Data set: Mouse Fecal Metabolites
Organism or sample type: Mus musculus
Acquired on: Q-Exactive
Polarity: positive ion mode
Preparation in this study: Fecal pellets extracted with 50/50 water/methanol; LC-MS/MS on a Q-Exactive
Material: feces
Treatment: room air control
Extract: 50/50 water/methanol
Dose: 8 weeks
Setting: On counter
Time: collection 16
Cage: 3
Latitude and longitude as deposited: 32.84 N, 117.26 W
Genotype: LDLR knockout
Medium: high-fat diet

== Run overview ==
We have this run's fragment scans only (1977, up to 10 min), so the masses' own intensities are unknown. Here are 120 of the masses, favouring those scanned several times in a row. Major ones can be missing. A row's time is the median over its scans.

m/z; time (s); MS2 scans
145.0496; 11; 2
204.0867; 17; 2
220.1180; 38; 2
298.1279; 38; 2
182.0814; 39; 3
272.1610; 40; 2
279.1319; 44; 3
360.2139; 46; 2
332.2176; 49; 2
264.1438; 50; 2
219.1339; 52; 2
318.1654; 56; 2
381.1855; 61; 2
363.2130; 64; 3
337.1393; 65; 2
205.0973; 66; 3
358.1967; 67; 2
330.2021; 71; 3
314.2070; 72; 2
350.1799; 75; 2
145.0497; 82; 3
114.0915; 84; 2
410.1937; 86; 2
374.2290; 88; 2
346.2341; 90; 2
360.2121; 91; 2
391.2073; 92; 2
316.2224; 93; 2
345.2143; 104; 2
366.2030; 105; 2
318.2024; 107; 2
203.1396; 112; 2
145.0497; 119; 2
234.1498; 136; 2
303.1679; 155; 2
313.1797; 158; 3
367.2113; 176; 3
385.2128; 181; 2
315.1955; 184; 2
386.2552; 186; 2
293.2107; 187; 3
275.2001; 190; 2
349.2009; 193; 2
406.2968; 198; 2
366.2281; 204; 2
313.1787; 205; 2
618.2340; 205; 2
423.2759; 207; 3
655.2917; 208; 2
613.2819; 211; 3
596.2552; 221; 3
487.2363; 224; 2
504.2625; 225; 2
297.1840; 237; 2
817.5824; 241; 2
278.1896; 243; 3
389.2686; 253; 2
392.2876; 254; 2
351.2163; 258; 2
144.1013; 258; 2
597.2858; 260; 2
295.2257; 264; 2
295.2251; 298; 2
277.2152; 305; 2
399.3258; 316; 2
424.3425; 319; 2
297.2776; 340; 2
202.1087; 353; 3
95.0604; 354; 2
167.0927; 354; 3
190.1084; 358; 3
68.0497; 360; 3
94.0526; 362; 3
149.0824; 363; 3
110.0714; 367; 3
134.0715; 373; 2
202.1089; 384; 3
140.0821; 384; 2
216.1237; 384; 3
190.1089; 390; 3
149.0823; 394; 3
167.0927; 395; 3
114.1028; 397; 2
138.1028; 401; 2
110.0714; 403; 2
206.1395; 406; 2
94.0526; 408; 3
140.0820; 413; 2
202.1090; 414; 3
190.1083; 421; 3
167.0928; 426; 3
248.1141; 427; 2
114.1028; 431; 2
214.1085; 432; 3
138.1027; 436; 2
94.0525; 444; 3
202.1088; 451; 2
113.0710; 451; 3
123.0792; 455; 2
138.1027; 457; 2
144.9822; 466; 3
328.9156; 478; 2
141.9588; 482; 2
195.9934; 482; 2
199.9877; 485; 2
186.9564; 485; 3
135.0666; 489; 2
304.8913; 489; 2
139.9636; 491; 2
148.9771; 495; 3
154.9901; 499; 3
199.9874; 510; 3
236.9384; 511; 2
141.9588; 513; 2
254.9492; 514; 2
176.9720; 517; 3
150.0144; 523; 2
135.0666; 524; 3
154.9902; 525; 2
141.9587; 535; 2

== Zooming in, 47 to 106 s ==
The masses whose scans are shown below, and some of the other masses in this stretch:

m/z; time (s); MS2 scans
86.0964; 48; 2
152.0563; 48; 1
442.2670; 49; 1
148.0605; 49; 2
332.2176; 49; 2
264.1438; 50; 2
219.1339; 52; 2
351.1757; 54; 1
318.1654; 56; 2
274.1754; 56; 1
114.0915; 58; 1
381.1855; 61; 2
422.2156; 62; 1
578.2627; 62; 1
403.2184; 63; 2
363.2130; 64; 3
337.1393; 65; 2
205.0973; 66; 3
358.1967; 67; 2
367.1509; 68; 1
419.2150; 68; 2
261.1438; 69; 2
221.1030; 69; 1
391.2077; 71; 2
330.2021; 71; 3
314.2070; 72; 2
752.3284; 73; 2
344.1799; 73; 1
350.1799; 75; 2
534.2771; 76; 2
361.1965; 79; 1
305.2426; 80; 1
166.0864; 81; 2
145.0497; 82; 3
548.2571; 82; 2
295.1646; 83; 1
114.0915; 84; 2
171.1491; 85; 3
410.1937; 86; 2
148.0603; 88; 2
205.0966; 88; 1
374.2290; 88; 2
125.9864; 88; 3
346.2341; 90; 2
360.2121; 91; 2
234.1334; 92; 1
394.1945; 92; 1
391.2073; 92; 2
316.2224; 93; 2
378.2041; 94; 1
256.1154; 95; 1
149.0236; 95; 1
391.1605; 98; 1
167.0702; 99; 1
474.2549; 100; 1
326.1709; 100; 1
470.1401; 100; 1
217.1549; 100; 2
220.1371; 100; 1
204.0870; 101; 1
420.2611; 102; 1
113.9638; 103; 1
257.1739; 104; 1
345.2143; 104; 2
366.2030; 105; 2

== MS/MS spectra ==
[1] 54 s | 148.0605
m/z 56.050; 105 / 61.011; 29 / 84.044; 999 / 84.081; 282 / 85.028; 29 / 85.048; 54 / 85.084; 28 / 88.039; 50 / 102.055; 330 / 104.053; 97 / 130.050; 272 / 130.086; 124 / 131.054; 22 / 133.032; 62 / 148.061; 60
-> The ion is C5H10NO4+. Likely class: Carboxylic acids and derivatives.
Assigned peaks:
- m/z 56.050 C3H6N+ (loss of C2H4O4)
- m/z 84.044 C4H6NO+ (loss of CH2O2 + H2O)
- m/z 88.039 C3H6NO2+ (loss of C2H4O2)
- m/z 102.055 C4H8NO2+ (loss of CH2O2)
- m/z 130.050 C5H8NO3+ (loss of H2O)
- m/z 148.061 C5H10NO4+ (precursor)

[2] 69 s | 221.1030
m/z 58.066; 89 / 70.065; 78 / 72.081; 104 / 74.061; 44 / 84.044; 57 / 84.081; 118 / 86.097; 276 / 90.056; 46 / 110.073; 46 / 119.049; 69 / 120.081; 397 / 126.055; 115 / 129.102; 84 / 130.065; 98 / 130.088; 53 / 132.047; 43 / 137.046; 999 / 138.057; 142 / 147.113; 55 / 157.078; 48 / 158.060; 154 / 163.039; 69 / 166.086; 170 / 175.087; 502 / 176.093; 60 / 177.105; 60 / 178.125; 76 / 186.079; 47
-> Ion C10H13N4O2+, likely [M+H]+ of C10H12N4O2; structure open.
Assigned peaks:
- m/z 58.066 C3H8N+ (loss of C7H5N3O2)
- m/z 70.065 C4H8N+ (loss of C6H5N3O2)
- m/z 72.081 C4H10N+ (loss of C6H3N3O2)
- m/z 74.061 C3H8NO+ (loss of C7H5N3O)
- m/z 84.044 C4H6NO+ (loss of C6H7N3O)
- m/z 84.081 C5H10N+ (loss of C5H3N3O2)
- m/z 90.056 C3H8NO2+ (loss of C7H5N3)
- m/z 119.049 C8H7O+ (loss of C2H6N4O)
- m/z 120.081 C8H10N+ (loss of C2H3N3O2)
- m/z 126.055 C6H8NO2+ (loss of C4H5N3)
- m/z 130.065 C9H8N+ (loss of CH5N3O2)
- m/z 137.046 C5H5N4O+ (loss of C5H8O)
- m/z 166.086 C9H12NO2+ (loss of CHN3)

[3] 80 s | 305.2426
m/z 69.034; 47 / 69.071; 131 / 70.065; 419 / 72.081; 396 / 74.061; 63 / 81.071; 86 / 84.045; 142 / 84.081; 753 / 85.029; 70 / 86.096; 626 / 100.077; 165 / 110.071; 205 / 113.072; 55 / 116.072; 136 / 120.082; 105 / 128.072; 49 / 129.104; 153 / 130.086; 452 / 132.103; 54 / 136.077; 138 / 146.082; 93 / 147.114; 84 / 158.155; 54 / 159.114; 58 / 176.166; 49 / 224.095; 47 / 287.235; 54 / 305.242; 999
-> Ion C15H33N2O4+, likely [M+H]+ of C15H32N2O4; structure open. Likely class: Carboxylic acids and derivatives.
Assigned peaks:
- m/z 69.034 C4H5O+
- m/z 69.071 C5H9+
- m/z 70.065 C4H8N+
- m/z 72.081 C4H10N+
- m/z 74.061 C3H8NO+
- m/z 81.071 C6H9+
- m/z 84.045 C4H6NO+
- m/z 84.081 C5H10N+
- m/z 85.029 C4H5O2+
- m/z 86.096 C5H12N+
- m/z 100.077 C5H10NO+
- m/z 113.072 C5H9N2O+
- m/z 128.072 C6H10NO2+
- m/z 130.086 C6H12NO2+ (loss of C9H21NO2)
- m/z 132.103 C6H14NO2+ (loss of C9H19NO2)
- m/z 158.155 C9H20NO+ (loss of C6H13NO3)
- m/z 159.114 C7H15N2O2+ (loss of C8H18O2)
- m/z 305.242 C15H33N2O4+ (precursor)

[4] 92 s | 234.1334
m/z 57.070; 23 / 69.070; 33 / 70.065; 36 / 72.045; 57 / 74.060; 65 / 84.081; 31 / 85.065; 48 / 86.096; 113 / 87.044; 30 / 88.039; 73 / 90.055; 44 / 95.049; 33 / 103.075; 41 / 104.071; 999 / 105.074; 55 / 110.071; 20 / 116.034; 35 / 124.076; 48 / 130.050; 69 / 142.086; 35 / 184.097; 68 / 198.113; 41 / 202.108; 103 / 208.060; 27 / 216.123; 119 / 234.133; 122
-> Tentatively Methyl pantothenate, COC(=O)CCNC(=O)C(O)C(C)(C)CO (C10H19NO5, [M+H]+).
Possible structures for C10H19NO5 [M+H]+ (probability):
- Methyl pantothenate, COC(=O)CCNC(=O)C(O)C(C)(C)CO: 0.64
- not listed: 0.36
Assigned peaks:
- m/z 72.045 C3H6NO+ (loss of C7H14O4)
- m/z 74.060 C3H8NO+ (loss of C7H12O4)
- m/z 85.065 C5H9O+ (loss of C5H11NO4)
- m/z 86.096 C5H12N+ (loss of C5H8O5)
- m/z 88.039 C3H6NO2+ (loss of C7H14O3)
- m/z 90.055 C3H8NO2+ (loss of C7H12O3)
- m/z 103.075 C5H11O2+ (loss of C5H9NO3)
- m/z 104.071 C4H10NO2+ (loss of C6H10O3)
- m/z 124.076 C7H10NO+
- m/z 130.050 C5H8NO3+ (loss of C5H12O2)
- m/z 184.097 C9H14NO3+
- m/z 198.113 C10H16NO3+ (loss of 2 H2O)
- m/z 202.108 C9H16NO4+ (loss of CH4O)
- m/z 216.123 C10H18NO4+ (loss of H2O)
- m/z 234.133 C10H20NO5+ (precursor)

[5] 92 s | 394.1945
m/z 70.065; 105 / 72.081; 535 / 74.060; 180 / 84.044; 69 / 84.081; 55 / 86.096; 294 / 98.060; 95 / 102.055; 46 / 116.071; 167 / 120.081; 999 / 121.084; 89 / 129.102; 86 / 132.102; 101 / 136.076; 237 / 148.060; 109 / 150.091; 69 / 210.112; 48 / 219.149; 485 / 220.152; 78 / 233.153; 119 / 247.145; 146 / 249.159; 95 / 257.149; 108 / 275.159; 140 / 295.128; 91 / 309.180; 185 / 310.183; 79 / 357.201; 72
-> Tentatively Val-Phe-Glu, CC(C)C(N)C(=O)NC(Cc1ccccc1)C(=O)NC(CCC(=O)O)C(=O)O or a related isomer (C19H27N3O6, [M+H]+).
Assigned peaks:
- m/z 70.065 C4H8N+
- m/z 72.081 C4H10N+
- m/z 74.060 C3H8NO+
- m/z 84.044 C4H6NO+
- m/z 84.081 C5H10N+
- m/z 86.096 C5H12N+
- m/z 98.060 C5H8NO+
- m/z 102.055 C4H8NO2+
- m/z 116.071 C5H10NO2+
- m/z 120.081 C8H10N+
- m/z 129.102 C6H13N2O+
- m/z 132.102 C6H14NO2+
- m/z 136.076 C8H10NO+
- m/z 148.060 C5H10NO4+
- m/z 150.091 C9H12NO+
- m/z 210.112 C11H16NO3+ (loss of C8H12N2O3)
- m/z 219.149 C13H19N2O+ (loss of C6H9NO5)
- m/z 247.145 C14H19N2O2+ (loss of C5H9NO4)
- m/z 249.159 C14H21N2O2+ (loss of C5H7NO4)
- m/z 257.149 C12H21N2O4+ (loss of C7H7NO2)
- m/z 275.159 C12H23N2O5+ (loss of C7H5NO)
- m/z 295.128 C14H19N2O5+ (loss of C5H9NO)
- m/z 309.180 C16H25N2O4+ (loss of C3H3NO2)

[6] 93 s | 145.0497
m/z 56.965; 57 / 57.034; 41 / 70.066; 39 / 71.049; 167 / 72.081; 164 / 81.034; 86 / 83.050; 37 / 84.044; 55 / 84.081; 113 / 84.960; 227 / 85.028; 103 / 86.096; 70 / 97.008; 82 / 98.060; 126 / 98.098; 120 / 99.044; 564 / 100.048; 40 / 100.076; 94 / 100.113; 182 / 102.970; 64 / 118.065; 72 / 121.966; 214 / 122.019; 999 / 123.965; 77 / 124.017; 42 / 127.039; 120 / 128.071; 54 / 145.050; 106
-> Losses from the precursor: H2O to 127.039, CH2O2 to 99.044, C2H4O2 to 85.028, C2H2O3 to 71.049. Small ions: 85.028 C4H5O2+, 84.044 C4H6NO+, 81.034 C5H5O+.

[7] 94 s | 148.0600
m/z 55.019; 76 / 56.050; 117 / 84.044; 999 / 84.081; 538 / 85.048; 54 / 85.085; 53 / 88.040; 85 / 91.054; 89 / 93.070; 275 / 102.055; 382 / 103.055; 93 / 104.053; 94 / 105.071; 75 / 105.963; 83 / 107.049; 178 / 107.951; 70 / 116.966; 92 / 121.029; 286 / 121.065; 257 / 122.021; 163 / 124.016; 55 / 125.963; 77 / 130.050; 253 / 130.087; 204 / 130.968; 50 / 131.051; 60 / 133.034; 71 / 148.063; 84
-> glutamic acid, NC(CCC(=O)O)C(=O)O; C5H9NO4, [M+H]+. No standard was run.

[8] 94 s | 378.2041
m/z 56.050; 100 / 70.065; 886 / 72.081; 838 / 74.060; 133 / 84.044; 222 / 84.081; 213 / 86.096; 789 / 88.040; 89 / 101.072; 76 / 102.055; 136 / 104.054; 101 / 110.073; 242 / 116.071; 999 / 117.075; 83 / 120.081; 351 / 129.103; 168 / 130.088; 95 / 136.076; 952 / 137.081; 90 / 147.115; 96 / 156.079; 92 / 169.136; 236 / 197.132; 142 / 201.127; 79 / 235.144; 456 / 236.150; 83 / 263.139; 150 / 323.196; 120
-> Tentatively Val-Tyr-Pro, CC(C)C(N)C(=O)NC(Cc1ccc(O)cc1)C(=O)N1CCCC1C(=O)O or a related isomer (C19H27N3O5, [M+H]+). Likely class: Carboxylic acids and derivatives.
Possible structures for C19H27N3O5 [M+H]+ (probability):
- Val-Tyr-Pro, CC(C)C(N)C(=O)NC(Cc1ccc(O)cc1)C(=O)N1CCCC1C(=O)O: 0.25
- Tyr-Val-Pro, CC(C)C(NC(=O)C(N)Cc1ccc(O)cc1)C(=O)N1CCCC1C(=O)O: 0.21
- not listed: 0.54
Assigned peaks:
- m/z 56.050 C3H6N+
- m/z 70.065 C4H8N+
- m/z 72.081 C4H10N+
- m/z 74.060 C3H8NO+
- m/z 84.044 C4H6NO+
- m/z 84.081 C5H10N+
- m/z 86.096 C5H12N+
- m/z 88.040 C3H6NO2+
- m/z 101.072 C4H9N2O+
- m/z 102.055 C4H8NO2+
- m/z 116.071 C5H10NO2+
- m/z 120.081 C8H10N+
- m/z 129.103 C6H13N2O+
- m/z 136.076 C8H10NO+
- m/z 197.132 C15H17+ (loss of C4H11N3O5)
- m/z 201.127 C14H17O+ (loss of C5H11N3O4)
- m/z 235.144 C13H19N2O2+ (loss of C6H9NO3)
- m/z 263.139 C14H19N2O3+ (loss of C5H9NO2)
- m/z 323.196 C17H27N2O4+ (loss of C2HNO)

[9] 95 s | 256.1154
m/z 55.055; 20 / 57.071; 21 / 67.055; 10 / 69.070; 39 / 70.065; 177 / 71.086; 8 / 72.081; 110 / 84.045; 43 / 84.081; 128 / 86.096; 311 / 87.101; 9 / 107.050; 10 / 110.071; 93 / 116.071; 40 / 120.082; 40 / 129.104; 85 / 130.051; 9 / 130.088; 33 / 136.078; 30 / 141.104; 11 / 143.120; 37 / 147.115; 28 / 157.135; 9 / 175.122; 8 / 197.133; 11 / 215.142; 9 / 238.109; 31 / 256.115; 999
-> Appears at about the same time as scan 4, and together they fit one molecule, C10H19NO5, as [M+H]+ there and [M+Na]+ here. Going by this scan only: Tentatively Hopantenic acid, CC(C)(CO)C(O)C(=O)NCCCC(=O)O (C10H19NO5, [M+Na]+).
Possible structures for C10H19NO5 [M+Na]+ (probability):
- Hopantenic acid, CC(C)(CO)C(O)C(=O)NCCCC(=O)O: 0.65
- not listed: 0.35
Assigned peaks:
- m/z 55.055 C4H7+
- m/z 57.071 C4H9+ (loss of C6H10NNaO5)
- m/z 69.070 C5H9+ (loss of C5H10NNaO5)
- m/z 70.065 C4H8N+ (loss of C6H11NaO5)
- m/z 72.081 C4H10N+ (loss of C6H9NaO5)
- m/z 84.045 C4H6NO+ (loss of C6H13NaO4)
- m/z 84.081 C5H10N+ (loss of C5H9NaO5)
- m/z 86.096 C5H12N+ (loss of C5H7NaO5)
- m/z 116.071 C5H10NO2+ (loss of C5H9NaO3)
- m/z 256.115 C10H19NNaO5+ (precursor)

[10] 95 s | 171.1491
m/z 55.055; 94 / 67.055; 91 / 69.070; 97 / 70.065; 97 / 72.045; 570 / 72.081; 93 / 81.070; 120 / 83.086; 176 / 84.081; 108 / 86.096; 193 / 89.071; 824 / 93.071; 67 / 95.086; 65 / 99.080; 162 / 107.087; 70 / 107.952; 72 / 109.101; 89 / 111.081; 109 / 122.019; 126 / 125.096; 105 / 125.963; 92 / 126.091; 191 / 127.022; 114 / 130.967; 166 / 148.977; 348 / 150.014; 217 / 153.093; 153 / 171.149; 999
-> Tentatively 3-Cyclohexyl-1,1-dimethylurea, CN(C)C(=O)NC1CCCCC1 (C9H18N2O, [M+H]+).
Possible structures for C9H18N2O [M+H]+ (probability):
- 3-Cyclohexyl-1,1-dimethylurea, CN(C)C(=O)NC1CCCCC1: 0.59
- not listed: 0.41
Assigned peaks:
- m/z 55.055 C4H7+ (loss of C5H12N2O)
- m/z 67.055 C5H7+ (loss of C4H12N2O)
- m/z 69.070 C5H9+ (loss of C4H10N2O)
- m/z 70.065 C4H8N+ (loss of C5H11NO)
- m/z 72.045 C3H6NO+ (loss of C6H13N)
- m/z 72.081 C4H10N+ (loss of C5H9NO)
- m/z 81.070 C6H9+ (loss of C3H10N2O)
- m/z 83.086 C6H11+ (loss of C3H8N2O)
- m/z 84.081 C5H10N+ (loss of C4H9NO)
- m/z 86.096 C5H12N+ (loss of C4H7NO)
- m/z 89.071 C3H9N2O+ (loss of C6H10)
- m/z 93.071 C7H9+
- m/z 95.086 C7H11+ (loss of C2H8N2O)
- m/z 99.080 C6H11O+ (loss of C3H8N2)
- m/z 107.087 C8H11+
- m/z 109.101 C8H13+ (loss of CH6N2O)
- m/z 111.081 C7H11O+ (loss of C2H8N2)
- m/z 125.096 C8H13O+ (loss of CH6N2)
- m/z 126.091 C7H12NO+ (loss of C2H7N)
- m/z 171.149 C9H19N2O+ (precursor)

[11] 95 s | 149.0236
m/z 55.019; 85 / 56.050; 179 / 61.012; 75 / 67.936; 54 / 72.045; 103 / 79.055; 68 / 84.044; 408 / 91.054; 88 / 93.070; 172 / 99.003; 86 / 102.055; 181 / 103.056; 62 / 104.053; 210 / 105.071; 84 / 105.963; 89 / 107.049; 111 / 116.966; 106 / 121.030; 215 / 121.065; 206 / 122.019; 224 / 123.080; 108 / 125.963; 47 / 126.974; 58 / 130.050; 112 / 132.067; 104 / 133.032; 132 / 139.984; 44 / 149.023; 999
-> Best ion formula, uncertain: C8H5O3+. Possibly formed in the source. Some main peaks are unassigned, so the spectrum may be mixed.

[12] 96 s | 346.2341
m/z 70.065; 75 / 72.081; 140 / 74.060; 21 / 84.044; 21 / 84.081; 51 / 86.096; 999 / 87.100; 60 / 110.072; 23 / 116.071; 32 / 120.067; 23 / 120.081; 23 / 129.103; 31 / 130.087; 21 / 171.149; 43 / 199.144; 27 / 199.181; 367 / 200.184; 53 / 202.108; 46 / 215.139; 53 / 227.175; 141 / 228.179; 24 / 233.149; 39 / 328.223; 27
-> Tentatively Leu-Leu-Thr, CC(C)CC(N)C(=O)NC(CC(C)C)C(=O)NC(C(=O)O)C(C)O or a related isomer (C16H31N3O5, [M+H]+).
Assigned peaks:
- m/z 70.065 C4H8N+
- m/z 72.081 C4H10N+
- m/z 84.081 C5H10N+
- m/z 86.096 C5H12N+
- m/z 171.149 C9H19N2O+ (loss of C7H13NO4)
- m/z 199.181 C11H23N2O+ (loss of C5H9NO4)
- m/z 202.108 C9H16NO4+ (loss of C7H16N2O)
- m/z 215.139 C10H19N2O3+ (loss of C6H13NO2)
- m/z 227.175 C12H23N2O2+ (loss of C4H9NO3)

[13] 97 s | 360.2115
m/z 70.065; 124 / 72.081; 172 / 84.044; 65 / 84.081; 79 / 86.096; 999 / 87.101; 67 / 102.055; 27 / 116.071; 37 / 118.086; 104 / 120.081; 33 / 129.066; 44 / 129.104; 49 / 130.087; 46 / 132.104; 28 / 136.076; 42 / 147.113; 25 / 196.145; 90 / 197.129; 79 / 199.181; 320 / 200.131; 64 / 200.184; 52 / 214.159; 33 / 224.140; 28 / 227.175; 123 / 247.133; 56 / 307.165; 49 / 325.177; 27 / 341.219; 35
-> Tentatively Leu-Leu-Asp, CC(C)CC(N)C(=O)NC(CC(C)C)C(=O)NC(CC(=O)O)C(=O)O or a related isomer (C16H29N3O6, [M+H]+).
Possible structures for C16H29N3O6 [M+H]+ (probability):
- Leu-Leu-Asp, CC(C)CC(N)C(=O)NC(CC(C)C)C(=O)NC(CC(=O)O)C(=O)O: 0.30
- Leu-Ile-Asp, CCC(C)C(NC(=O)C(N)CC(C)C)C(=O)NC(CC(=O)O)C(=O)O: 0.07
- Ile-Leu-Asp, CCC(C)C(N)C(=O)NC(CC(C)C)C(=O)NC(CC(=O)O)C(=O)O: 0.05
- Ile-Ile-Asp, CCC(C)C(N)C(=O)NC(C(=O)NC(CC(=O)O)C(=O)O)C(C)CC: 0.05
- not listed: 0.53
Assigned peaks:
- m/z 70.065 C4H8N+
- m/z 72.081 C4H10N+
- m/z 84.044 C4H6NO+
- m/z 84.081 C5H10N+
- m/z 86.096 C5H12N+
- m/z 118.086 C5H12NO2+
- m/z 129.066 C5H9N2O2+
- m/z 130.087 C6H12NO2+
- m/z 136.076 C8H10NO+
- m/z 196.145 C10H18N3O+ (loss of C6H12O5)
- m/z 197.129 C10H17N2O2+ (loss of C6H13NO4)
- m/z 199.181 C11H23N2O+ (loss of C5H7NO5)
- m/z 227.175 C12H23N2O2+ (loss of C4H7NO4)
- m/z 247.133 C15H19O3+
- m/z 307.165 C16H23N2O4+ (loss of 2 H2O + NH3)

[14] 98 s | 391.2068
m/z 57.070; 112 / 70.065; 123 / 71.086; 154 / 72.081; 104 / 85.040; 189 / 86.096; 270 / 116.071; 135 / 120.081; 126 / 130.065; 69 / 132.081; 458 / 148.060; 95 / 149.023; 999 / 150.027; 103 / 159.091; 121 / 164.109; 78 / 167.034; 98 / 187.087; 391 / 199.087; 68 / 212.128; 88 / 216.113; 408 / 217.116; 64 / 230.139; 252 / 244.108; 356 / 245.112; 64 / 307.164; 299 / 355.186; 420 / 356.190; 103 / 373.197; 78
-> Ion C17H31N2O8+, likely [M+H]+ of C17H30N2O8; structure open. Likely class: Carboxylic acids and derivatives. A better scan would help confirm this.
Possible structures for C17H30N2O8 [M+H]+ (probability):
- CC(C)CC(NCC(=O)C(O)C(O)C(O)CO)C(=O)N1CCCC1C(=O)O (in silico): 0.12
- not listed: 0.88
Assigned peaks:
- m/z 57.070 C4H9+
- m/z 70.065 C4H8N+
- m/z 71.086 C5H11+
- m/z 72.081 C4H10N+
- m/z 85.040 C3H5N2O+
- m/z 86.096 C5H12N+
- m/z 116.071 C5H10NO2+
- m/z 120.081 C8H10N+
- m/z 130.065 C9H8N+
- m/z 132.081 C9H10N+
- m/z 148.060 C5H10NO4+
- m/z 149.023 C8H5O3+
- m/z 159.091 C10H11N2+
- m/z 167.034 C8H7O4+
- m/z 187.087 C11H11N2O+
- m/z 199.087 C12H11N2O+
- m/z 212.128 C11H18NO3+ (loss of C6H13NO5)
- m/z 230.139 C11H20NO4+ (loss of C6H11NO4)
- m/z 307.164 C16H23N2O4+
- m/z 355.186 C17H27N2O6+ (loss of 2 H2O)
- m/z 373.197 C17H29N2O7+ (loss of H2O)

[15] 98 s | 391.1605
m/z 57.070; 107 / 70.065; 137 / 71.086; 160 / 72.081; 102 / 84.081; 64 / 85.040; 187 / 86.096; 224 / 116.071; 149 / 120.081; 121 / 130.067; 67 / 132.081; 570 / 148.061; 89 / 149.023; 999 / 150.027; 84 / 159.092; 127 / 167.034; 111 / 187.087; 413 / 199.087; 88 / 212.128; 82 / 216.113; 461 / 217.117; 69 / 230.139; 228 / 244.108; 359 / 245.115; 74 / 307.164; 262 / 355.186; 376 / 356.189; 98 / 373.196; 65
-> Likely NCC(=O)NC(Cc1c[nH]c2ccccc12)C(=O)NC(CCC(=O)O)C(=O)O or a close isomer (C18H22N4O6, [M+H]+). Likely class: Carboxylic acids and derivatives.
Assigned peaks:
- m/z 57.070 C4H9+
- m/z 70.065 C4H8N+
- m/z 71.086 C5H11+
- m/z 72.081 C4H10N+
- m/z 84.081 C5H10N+
- m/z 85.040 C3H5N2O+
- m/z 86.096 C5H12N+
- m/z 116.071 C5H10NO2+
- m/z 120.081 C8H10N+
- m/z 132.081 C9H10N+
- m/z 148.061 C5H10NO4+
- m/z 149.023 C8H5O3+
- m/z 159.092 C10H11N2+
- m/z 167.034 C8H7O4+
- m/z 187.087 C11H11N2O+
- m/z 199.087 C12H11N2O+ (loss of C6H12N2O5)
- m/z 212.128 C11H18NO3+ (loss of C7H5N3O3)
- m/z 216.113 C12H14N3O+ (loss of C6H9NO5)
- m/z 244.108 C13H14N3O2+ (loss of C5H9NO4)
- m/z 245.115 C10H17N2O5+ (loss of C8H6N2O)
- m/z 307.164 C16H23N2O4+ (loss of C2N2O2)

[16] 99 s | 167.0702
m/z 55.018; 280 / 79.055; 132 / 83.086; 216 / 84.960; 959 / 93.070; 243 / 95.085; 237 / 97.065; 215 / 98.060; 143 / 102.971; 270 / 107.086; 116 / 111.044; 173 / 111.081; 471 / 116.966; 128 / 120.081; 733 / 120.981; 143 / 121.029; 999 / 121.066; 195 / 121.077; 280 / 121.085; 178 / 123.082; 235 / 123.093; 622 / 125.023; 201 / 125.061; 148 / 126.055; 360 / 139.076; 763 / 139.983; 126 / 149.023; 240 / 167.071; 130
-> Losses from the precursor: CO to 139.076, C3H6 to 125.023, C2H6O to 121.029, C2H2O3 to 93.070. Small ions: 107.086 C8H11+, 95.085 C7H11+, 93.070 C7H9+, 79.055 C6H7+, 55.018 C3H3O+.

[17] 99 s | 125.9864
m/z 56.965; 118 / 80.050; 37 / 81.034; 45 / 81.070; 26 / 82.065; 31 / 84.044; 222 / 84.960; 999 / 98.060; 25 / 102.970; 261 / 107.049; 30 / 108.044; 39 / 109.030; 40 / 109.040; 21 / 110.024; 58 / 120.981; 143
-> Reads as calcium adduct ion (CaC3H4NO2+).

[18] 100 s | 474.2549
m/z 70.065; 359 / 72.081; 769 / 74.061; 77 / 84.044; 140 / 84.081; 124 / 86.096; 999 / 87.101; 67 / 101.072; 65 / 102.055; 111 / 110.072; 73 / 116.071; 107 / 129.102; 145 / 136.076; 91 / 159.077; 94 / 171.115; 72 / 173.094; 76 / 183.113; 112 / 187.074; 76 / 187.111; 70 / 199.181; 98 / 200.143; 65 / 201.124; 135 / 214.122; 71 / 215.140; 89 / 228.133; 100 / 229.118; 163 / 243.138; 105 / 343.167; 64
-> Best ion formula, uncertain: C20H36N5O8+.
Assigned peaks:
- m/z 70.065 C4H8N+
- m/z 72.081 C4H10N+
- m/z 74.061 C3H8NO+
- m/z 84.044 C4H6NO+
- m/z 84.081 C5H10N+
- m/z 86.096 C5H12N+
- m/z 101.072 C4H9N2O+
- m/z 102.055 C4H8NO2+
- m/z 116.071 C5H10NO2+
- m/z 129.102 C6H13N2O+
- m/z 136.076 C8H10NO+
- m/z 159.077 C6H11N2O3+
- m/z 183.113 C9H15N2O2+
- m/z 199.181 C11H23N2O+
- m/z 200.143 C14H18N+
- m/z 201.124 C9H17N2O3+
- m/z 214.122 C14H16NO+
- m/z 215.140 C10H19N2O3+
- m/z 228.133 C10H18N3O3+
- m/z 229.118 C10H17N2O4+
- m/z 243.138 C16H19O2+
- m/z 343.167 C19H23N2O4+

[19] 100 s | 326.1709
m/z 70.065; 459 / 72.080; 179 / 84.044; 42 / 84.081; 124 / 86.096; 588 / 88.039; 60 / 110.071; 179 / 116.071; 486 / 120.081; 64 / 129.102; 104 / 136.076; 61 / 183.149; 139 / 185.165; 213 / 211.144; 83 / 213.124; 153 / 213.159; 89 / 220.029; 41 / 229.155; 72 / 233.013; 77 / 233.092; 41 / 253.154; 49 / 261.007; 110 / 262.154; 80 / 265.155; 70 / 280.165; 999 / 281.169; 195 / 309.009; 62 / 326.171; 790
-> Ion C15H24N3O5+, likely [M+H]+ of C15H23N3O5; structure open.
Assigned peaks:
- m/z 70.065 C4H8N+
- m/z 72.080 C4H10N+
- m/z 84.044 C4H6NO+
- m/z 84.081 C5H10N+
- m/z 86.096 C5H12N+
- m/z 88.039 C3H6NO2+
- m/z 110.071 C5H8N3+
- m/z 116.071 C5H10NO2+
- m/z 120.081 C8H10N+
- m/z 129.102 C6H13N2O+ (loss of C9H11NO4)
- m/z 136.076 C8H10NO+ (loss of C7H14N2O4)
- m/z 183.149 C10H19N2O+ (loss of C5H5NO4)
- m/z 185.165 C10H21N2O+ (loss of C5H3NO4)
- m/z 211.144 C11H19N2O2+ (loss of C4H5NO3)
- m/z 213.124 C10H17N2O3+ (loss of C5H7NO2)
- m/z 213.159 C11H21N2O2+ (loss of C4H3NO3)
- m/z 229.155 C11H21N2O3+ (loss of C4H3NO2)
- m/z 233.092 C12H13N2O3+
- m/z 253.154 C13H21N2O3+ (loss of C2H3NO2)
- m/z 262.154 C14H20N3O2+ (loss of CH2O2 + H2O)
- m/z 265.155 C14H21N2O3+ (loss of CH3NO2)
- m/z 280.165 C14H22N3O3+ (loss of CH2O2)
- m/z 326.171 C15H24N3O5+ (precursor)

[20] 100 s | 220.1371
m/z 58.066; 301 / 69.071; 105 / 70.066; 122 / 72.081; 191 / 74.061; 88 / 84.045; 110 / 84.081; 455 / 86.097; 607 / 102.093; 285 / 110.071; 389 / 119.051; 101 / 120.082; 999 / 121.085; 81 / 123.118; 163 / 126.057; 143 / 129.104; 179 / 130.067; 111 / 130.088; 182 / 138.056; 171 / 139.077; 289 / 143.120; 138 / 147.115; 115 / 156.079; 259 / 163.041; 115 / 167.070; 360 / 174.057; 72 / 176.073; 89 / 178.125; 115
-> The ion is C9H19N2O4+. The selected precursor is its M+1 isotope peak.

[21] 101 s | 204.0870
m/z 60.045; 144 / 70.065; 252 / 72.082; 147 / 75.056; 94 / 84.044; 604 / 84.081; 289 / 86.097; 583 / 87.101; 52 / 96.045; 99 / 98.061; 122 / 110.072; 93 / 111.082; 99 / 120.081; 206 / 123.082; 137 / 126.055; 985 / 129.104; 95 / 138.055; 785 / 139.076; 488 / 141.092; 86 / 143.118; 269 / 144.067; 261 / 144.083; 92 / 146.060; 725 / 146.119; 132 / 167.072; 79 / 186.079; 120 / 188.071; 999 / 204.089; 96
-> The ion is C8H14NO5+.
Assigned peaks:
- m/z 60.045 C2H6NO+ (loss of C6H8O4)
- m/z 70.065 C4H8N+ (loss of C4H6O5)
- m/z 72.082 C4H10N+ (loss of C4H4O5)
- m/z 84.044 C4H6NO+ (loss of C4H8O4)
- m/z 84.081 C5H10N+ (loss of C3H4O5)
- m/z 86.097 C5H12N+ (loss of C3H2O5)
- m/z 96.045 C5H6NO+ (loss of C3H8O4)
- m/z 98.061 C5H8NO+ (loss of C3H6O4)
- m/z 126.055 C6H8NO2+ (loss of C2H6O3)
- m/z 138.055 C7H8NO2+

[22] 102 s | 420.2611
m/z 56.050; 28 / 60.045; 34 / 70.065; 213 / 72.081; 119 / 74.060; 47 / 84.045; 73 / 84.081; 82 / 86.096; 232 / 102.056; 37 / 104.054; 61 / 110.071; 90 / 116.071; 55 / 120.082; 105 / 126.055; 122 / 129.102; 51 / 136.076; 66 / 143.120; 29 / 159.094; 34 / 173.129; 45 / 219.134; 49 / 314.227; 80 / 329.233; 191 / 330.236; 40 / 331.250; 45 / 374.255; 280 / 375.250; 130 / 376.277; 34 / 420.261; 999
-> Losses from the precursor: CH2O2 to 374.255. Small ions: 116.071 C5H10NO2+, 86.096 C5H12N+, 84.081 C5H10N+, 84.045 C4H6NO+, 74.060 C3H8NO+, 72.081 C4H10N+, 70.065 C4H8N+, 60.045 C2H6NO+, 56.050 C3H6N+. Often a marker: 86.096 (leucine or isoleucine immonium), 84.081 (lysine or pipecolate immonium), 84.045 (glutamate or glutamine fragment); isomers are possible.

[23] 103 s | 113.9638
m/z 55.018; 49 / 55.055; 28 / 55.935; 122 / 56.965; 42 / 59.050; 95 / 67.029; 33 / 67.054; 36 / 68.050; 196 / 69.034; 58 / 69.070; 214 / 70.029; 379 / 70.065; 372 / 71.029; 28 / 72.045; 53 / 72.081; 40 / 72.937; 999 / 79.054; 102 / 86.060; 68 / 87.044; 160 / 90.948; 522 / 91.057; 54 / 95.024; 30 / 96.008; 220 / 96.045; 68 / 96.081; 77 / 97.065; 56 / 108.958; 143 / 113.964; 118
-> Reads as iron adduct ion (FeC2H4NO+).

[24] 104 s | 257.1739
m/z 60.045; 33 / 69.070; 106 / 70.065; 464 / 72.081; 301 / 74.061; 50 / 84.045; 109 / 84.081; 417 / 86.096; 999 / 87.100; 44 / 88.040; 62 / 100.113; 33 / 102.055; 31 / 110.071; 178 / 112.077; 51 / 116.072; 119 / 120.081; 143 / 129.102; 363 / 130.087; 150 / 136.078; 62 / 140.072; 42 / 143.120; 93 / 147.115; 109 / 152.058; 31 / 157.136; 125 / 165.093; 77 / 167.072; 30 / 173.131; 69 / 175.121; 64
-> Small ions: 120.081 C8H10N+, 86.096 C5H12N+, 84.081 C5H10N+, 72.081 C4H10N+, 70.065 C4H8N+, 69.070 C5H9+. Often a marker: 86.096 (leucine or isoleucine immonium), 84.081 (lysine or pipecolate immonium), 70.065 (proline immonium); isomers are possible.

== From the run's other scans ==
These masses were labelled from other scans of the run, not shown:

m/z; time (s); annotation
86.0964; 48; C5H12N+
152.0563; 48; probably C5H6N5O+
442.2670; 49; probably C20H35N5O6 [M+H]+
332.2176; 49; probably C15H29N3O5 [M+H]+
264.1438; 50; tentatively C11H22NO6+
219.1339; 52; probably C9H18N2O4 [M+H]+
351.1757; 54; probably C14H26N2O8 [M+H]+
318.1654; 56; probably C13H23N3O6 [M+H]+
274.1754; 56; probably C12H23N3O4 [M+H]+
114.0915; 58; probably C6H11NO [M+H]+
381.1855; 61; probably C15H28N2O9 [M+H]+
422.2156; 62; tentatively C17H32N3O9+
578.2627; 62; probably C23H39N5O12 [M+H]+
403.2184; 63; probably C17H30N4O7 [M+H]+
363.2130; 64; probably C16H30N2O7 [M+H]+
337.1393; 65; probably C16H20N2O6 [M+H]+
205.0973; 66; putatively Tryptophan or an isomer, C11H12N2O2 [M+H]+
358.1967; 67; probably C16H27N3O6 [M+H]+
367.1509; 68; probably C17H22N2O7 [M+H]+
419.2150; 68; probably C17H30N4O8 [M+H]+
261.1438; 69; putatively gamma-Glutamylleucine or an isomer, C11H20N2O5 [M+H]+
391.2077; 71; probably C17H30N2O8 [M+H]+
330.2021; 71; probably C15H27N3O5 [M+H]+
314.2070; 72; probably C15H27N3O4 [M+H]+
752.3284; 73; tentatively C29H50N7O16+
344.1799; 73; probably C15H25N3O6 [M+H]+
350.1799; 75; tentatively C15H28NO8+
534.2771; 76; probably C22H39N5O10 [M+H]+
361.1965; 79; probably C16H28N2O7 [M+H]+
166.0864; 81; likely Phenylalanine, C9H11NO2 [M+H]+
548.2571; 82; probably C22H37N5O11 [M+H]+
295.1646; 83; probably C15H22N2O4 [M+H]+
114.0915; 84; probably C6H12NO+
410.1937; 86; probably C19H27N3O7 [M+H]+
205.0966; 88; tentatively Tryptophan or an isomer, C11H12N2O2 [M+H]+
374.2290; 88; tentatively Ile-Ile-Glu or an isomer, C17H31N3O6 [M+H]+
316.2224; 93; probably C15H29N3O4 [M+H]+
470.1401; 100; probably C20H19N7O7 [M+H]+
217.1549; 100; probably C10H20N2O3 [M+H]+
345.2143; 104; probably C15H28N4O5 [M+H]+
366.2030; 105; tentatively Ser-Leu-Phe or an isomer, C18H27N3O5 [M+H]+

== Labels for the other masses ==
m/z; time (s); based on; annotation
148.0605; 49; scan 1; C5H10NO4+
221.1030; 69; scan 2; probably C10H12N4O2 [M+H]+
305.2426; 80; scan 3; probably C15H32N2O4 [M+H]+
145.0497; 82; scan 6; unassigned
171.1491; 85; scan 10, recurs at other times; tentatively 3-Cyclohexyl-1,1-dimethylurea, C9H18N2O [M+H]+ (perhaps background, or a peak's tail)
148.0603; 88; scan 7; likely glutamic acid, C5H9NO4 [M+H]+
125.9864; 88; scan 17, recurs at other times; probably a calcium adduct ion (perhaps background, or a peak's tail)
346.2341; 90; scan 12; tentatively Leu-Leu-Thr or an isomer, C16H31N3O5 [M+H]+
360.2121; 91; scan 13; tentatively Leu-Leu-Asp or an isomer, C16H29N3O6 [M+H]+
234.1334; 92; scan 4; tentatively Methyl pantothenate, C10H19NO5 [M+H]+
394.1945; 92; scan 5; tentatively Val-Phe-Glu or an isomer, C19H27N3O6 [M+H]+
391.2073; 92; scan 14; probably C17H30N2O8 [M+H]+
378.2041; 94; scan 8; tentatively Val-Tyr-Pro or an isomer, C19H27N3O5 [M+H]+
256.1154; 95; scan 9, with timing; tentatively Hopantenic acid, C10H19NO5 [M+Na]+, though it may just be [M+Na]+ of the molecule that gives 234.1334 (tentatively Methyl pantothenate)
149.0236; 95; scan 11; tentatively C8H5O3+ (the spectrum may be mixed)
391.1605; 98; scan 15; likely NCC(=O)NC(Cc1c[nH]c2ccccc12)C(=O)NC(CCC(=O)O)C(=O)O or an isomer, C18H22N4O6 [M+H]+
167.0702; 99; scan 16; unassigned
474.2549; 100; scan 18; tentatively C20H36N5O8+
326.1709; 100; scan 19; probably C15H23N3O5 [M+H]+
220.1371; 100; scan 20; perhaps an isotope peak of C9H19N2O4+
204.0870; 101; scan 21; C8H14NO5+
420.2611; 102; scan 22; unassigned
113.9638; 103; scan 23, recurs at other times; probably an iron adduct ion (perhaps background, or a peak's tail)
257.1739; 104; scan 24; unassigned